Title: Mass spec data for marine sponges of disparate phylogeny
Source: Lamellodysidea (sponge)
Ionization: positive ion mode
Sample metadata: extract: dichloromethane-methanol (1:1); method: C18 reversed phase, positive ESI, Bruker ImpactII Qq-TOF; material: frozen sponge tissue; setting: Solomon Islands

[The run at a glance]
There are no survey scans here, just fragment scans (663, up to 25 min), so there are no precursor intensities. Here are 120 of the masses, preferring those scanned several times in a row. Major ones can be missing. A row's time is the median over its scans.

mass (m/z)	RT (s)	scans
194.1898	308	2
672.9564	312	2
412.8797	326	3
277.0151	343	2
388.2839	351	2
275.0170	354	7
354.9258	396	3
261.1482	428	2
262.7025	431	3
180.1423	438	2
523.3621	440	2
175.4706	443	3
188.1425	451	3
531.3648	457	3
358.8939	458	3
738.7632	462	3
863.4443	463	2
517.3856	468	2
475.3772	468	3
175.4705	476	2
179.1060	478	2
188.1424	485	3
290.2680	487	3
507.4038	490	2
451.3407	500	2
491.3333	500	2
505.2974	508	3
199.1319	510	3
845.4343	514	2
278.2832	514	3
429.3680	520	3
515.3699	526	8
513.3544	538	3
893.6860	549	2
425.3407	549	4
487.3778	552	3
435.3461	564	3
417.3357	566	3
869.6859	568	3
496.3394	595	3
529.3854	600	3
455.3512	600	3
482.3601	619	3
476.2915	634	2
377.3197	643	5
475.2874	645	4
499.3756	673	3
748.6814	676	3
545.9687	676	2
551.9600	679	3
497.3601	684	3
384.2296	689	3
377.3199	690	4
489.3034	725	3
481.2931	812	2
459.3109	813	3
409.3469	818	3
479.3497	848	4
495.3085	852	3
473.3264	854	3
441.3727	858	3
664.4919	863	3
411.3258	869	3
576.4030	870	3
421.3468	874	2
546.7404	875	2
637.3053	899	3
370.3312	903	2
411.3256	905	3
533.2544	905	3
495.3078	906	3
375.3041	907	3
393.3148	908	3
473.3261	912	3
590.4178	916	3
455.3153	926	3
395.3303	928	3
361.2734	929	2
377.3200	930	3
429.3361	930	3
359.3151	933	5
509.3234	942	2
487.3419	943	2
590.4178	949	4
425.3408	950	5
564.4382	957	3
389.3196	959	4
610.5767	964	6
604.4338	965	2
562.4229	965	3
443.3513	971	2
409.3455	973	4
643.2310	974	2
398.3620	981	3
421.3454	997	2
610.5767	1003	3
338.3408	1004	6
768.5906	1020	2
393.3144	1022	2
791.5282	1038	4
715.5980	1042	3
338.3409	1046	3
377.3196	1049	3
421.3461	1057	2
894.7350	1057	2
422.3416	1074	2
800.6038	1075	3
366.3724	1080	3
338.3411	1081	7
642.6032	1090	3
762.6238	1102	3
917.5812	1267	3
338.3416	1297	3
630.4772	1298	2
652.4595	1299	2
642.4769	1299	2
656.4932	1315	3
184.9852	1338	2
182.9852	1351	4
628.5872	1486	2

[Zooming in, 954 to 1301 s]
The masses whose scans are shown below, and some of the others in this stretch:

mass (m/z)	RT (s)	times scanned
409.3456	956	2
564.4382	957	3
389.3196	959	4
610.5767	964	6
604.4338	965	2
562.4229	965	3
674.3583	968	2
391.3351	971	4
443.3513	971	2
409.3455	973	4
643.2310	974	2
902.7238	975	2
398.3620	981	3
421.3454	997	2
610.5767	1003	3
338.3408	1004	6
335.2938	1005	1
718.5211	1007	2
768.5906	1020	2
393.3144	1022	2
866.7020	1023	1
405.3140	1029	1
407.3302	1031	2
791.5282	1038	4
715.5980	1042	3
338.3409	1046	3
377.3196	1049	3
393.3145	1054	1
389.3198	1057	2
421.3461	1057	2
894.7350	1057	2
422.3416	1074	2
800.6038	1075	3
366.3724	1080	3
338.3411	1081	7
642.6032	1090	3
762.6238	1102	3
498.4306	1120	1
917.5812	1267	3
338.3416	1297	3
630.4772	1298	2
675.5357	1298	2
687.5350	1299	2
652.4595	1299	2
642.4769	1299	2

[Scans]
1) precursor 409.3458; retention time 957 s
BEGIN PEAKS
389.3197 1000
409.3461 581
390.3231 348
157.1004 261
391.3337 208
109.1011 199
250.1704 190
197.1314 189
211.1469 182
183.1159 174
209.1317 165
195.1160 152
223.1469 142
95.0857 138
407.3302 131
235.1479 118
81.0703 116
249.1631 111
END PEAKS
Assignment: Ion formula probably C29H45O+. This scan alone may not settle the call. Estimated probability 0.79.

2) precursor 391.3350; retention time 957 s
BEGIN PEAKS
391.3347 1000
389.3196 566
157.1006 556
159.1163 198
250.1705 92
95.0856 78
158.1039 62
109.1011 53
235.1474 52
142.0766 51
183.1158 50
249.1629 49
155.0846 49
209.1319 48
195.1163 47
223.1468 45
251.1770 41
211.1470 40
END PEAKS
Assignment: Ion formula probably C29H43+. This ion alone may not settle the call. Estimated probability 0.75.

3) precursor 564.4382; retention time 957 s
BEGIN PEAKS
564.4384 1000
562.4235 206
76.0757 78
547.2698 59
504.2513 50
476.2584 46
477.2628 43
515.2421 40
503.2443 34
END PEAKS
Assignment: Ion formula C30H63NO6P+; adduct and structure open. This scan alone may not settle the call.

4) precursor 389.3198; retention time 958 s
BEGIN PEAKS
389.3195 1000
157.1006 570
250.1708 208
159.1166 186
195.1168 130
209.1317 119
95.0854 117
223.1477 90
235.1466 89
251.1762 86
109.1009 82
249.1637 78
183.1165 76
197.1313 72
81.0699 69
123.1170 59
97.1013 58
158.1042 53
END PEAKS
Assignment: Fragments: 195.1168 C15H15+, 159.1166 C12H15+, 157.1006 C12H13+. Ion formula probably C29H41+. Estimated probability 0.81.

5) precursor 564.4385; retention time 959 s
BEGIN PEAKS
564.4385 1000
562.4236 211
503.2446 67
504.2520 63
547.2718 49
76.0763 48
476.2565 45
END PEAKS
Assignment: Ion formula probably C30H63NO6P+. This scan alone may not settle the call.

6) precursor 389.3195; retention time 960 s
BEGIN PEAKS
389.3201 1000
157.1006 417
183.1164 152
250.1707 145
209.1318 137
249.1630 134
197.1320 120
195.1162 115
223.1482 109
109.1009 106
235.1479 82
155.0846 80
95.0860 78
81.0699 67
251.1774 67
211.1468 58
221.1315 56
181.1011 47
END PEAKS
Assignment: Ion formula probably C29H41+. This ion alone may not settle the call. Estimated probability 0.89.

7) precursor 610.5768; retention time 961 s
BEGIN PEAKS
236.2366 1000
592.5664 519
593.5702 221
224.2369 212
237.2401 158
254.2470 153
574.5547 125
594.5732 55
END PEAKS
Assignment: Fragment formulas: 592.5664 C38H74NO3+, 236.2366 C16H30N+, 224.2369 C15H30N+. A weak lead: Cer 38:1;O3, C38H75NO4, [M+H]+. Estimated probability 0.63.

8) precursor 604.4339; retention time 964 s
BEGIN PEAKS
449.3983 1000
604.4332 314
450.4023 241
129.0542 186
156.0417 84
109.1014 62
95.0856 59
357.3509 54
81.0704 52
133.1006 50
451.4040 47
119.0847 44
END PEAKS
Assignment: Fragments: 449.3983 C29H53O3+, 156.0417 C3H11NO4P+, 129.0542 C6H9O3+. Ion formula probably C32H63NO7P+. Estimated probability 0.84.

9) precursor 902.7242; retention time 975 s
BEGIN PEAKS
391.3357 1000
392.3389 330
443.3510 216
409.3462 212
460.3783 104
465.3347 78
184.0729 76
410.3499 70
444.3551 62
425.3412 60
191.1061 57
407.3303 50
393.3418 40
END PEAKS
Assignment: Ion formula probably C58H96NO6+. This ion alone may not settle the call. Estimated probability 0.75.

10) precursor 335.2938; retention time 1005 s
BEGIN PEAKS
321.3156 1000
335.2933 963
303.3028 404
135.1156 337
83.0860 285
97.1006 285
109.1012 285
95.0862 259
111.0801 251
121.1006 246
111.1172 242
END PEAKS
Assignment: Assigned product ions: 109.1012 C8H13+, 97.1006 C7H13+, 95.0862 C7H11+, 83.0860 C6H11+. Ion formula C22H39O2+; adduct and structure open. Estimated probability 0.96.

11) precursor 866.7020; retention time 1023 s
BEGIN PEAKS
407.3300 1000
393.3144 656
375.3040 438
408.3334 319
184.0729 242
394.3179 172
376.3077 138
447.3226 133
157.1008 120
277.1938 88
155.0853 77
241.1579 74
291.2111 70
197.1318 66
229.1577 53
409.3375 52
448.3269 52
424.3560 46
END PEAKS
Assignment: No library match. No confident formula. By mass alone: 157.1008 C12H13+, 155.0853 C12H11+.

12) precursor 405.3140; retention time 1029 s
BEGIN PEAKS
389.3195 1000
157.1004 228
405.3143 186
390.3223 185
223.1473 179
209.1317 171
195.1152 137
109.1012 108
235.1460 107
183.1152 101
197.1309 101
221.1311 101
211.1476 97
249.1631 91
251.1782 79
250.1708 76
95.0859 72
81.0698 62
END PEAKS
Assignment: Assigned product ions: 223.1473 C17H19+, 209.1317 C16H17+, 157.1004 C12H13+. Ion formula probably C29H41O+.

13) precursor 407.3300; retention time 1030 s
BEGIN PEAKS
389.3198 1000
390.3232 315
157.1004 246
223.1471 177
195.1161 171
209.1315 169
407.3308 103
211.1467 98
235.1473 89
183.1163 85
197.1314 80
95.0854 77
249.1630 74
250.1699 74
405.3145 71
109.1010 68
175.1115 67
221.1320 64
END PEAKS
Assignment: Assigned product ions: 389.3198 C29H41+, 223.1471 C17H19+, 195.1161 C15H15+, 157.1004 C12H13+. Ion formula probably C29H43O+. Estimated probability 0.78.

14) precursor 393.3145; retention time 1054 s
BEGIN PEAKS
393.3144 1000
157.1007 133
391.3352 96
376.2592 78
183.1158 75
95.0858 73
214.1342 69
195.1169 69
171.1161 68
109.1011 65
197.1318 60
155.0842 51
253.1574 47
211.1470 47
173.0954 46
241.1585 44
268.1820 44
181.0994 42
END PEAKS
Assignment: Ion formula probably C28H41O+. Estimated probability 0.57.
Possible structures for C28H40O [M+H]+ (probability): CC(C)C(C)C=CC(C)C1CCC2C3=C(C=CC21C)C1(C)CCC(O)C=C1C=C3 0.04; C=C1C(=CC=C2CCCC3(C)C2CCC3C(C)C=CC=CC=O)CC(C)CC1C 0.04; C=C1CCC(O)CC1=CC=C1C=CCC2(C)C1CCC2C(C)C=CC(=C)C(C)C 0.03; none of these 0.89

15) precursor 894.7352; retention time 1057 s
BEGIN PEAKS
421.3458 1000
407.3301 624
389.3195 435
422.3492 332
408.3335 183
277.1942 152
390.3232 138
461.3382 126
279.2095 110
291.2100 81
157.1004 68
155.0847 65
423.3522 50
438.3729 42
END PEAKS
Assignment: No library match. No confident formula. By mass alone: 157.1004 C12H13+, 155.0847 C12H11+.

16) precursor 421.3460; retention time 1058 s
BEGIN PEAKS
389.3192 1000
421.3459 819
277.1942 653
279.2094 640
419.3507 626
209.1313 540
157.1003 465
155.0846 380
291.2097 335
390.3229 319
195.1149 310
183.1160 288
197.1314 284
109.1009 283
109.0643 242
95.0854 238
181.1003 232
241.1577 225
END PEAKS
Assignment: Fragments: 389.3192 C29H41+, 277.1942 C21H25+. Ion formula probably C30H45O+. Estimated probability 0.70.

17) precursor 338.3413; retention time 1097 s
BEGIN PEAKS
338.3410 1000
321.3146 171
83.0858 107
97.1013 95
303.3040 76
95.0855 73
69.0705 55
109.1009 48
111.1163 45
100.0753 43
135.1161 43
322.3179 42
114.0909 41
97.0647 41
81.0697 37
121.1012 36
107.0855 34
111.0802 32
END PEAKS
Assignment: Fragments: 321.3146 C22H41O+, 303.3040 C22H39+, 97.1013 C7H13+, 83.0858 C6H11+. C22H44NO+; most likely C22H43NO as [M+H]+. No structure assigned. Estimated probability 0.96.

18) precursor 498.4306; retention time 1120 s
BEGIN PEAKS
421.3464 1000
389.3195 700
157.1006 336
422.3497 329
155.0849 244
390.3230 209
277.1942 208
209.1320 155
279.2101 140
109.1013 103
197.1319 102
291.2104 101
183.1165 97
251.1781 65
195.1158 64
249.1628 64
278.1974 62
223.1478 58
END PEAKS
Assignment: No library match. Candidate ion formulas, none certain: C33H56NO2+ 0.64. If right, neutral C33H55NO2, [M+H]+. If C33H56NO2+: assigned ions: 421.3464 C30H45O+, 157.1006 C12H13+.

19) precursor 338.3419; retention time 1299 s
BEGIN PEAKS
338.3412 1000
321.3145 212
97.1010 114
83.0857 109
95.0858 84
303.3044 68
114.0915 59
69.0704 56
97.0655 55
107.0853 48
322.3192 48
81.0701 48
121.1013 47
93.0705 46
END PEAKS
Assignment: Assigned ions: 321.3145 C22H41O+, 97.1010 C7H13+. [M+H]+ of FA 22:1 amide, C22H43NO. Estimated probability 0.92.

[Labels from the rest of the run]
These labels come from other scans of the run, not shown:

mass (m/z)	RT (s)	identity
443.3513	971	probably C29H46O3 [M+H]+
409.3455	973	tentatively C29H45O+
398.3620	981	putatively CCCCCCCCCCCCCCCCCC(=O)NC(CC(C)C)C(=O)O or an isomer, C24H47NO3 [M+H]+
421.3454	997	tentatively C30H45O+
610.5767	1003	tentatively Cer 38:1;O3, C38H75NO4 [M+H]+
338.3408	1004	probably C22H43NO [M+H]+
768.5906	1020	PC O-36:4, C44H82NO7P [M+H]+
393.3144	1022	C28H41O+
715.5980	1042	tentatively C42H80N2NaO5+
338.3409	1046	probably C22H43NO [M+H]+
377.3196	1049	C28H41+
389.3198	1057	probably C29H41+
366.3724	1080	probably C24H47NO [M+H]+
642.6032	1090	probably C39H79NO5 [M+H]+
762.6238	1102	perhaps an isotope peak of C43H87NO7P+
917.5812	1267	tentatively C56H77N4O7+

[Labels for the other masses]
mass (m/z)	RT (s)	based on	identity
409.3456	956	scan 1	tentatively C29H45O+
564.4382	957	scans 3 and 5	probably C30H63NO6P+
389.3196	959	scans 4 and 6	tentatively C29H41+
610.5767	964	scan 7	tentatively Cer 38:1;O3, C38H75NO4 [M+H]+
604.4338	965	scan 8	tentatively C32H63NO7P+
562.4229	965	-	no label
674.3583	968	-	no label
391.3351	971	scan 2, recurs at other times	tentatively C29H43+ (perhaps background, or a peak's tail)
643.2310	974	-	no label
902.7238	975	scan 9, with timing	probably [2M+NH4]+ of the molecule that gives 443.3513 (C29H46O3)
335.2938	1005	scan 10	C22H39O2+
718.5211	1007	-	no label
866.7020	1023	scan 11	no label
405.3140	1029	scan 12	tentatively C29H41O+
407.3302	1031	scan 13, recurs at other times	tentatively C29H43O+ (perhaps background, or a peak's tail)
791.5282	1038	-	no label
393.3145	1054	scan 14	tentatively C28H41O+
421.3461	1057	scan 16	tentatively C30H45O+
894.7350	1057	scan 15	no label
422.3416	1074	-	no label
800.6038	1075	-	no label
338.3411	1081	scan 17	probably C22H43NO [M+H]+
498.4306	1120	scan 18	no label
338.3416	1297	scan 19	FA 22:1 amide, C22H43NO [M+H]+, usually a lab contaminant
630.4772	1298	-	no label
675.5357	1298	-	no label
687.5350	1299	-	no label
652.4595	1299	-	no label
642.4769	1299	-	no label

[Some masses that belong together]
- At 971 s, 2 masses probably come from one molecule, C29H46O3: 443.3513 [M+H]+ and 902.7238 [2M+NH4]+.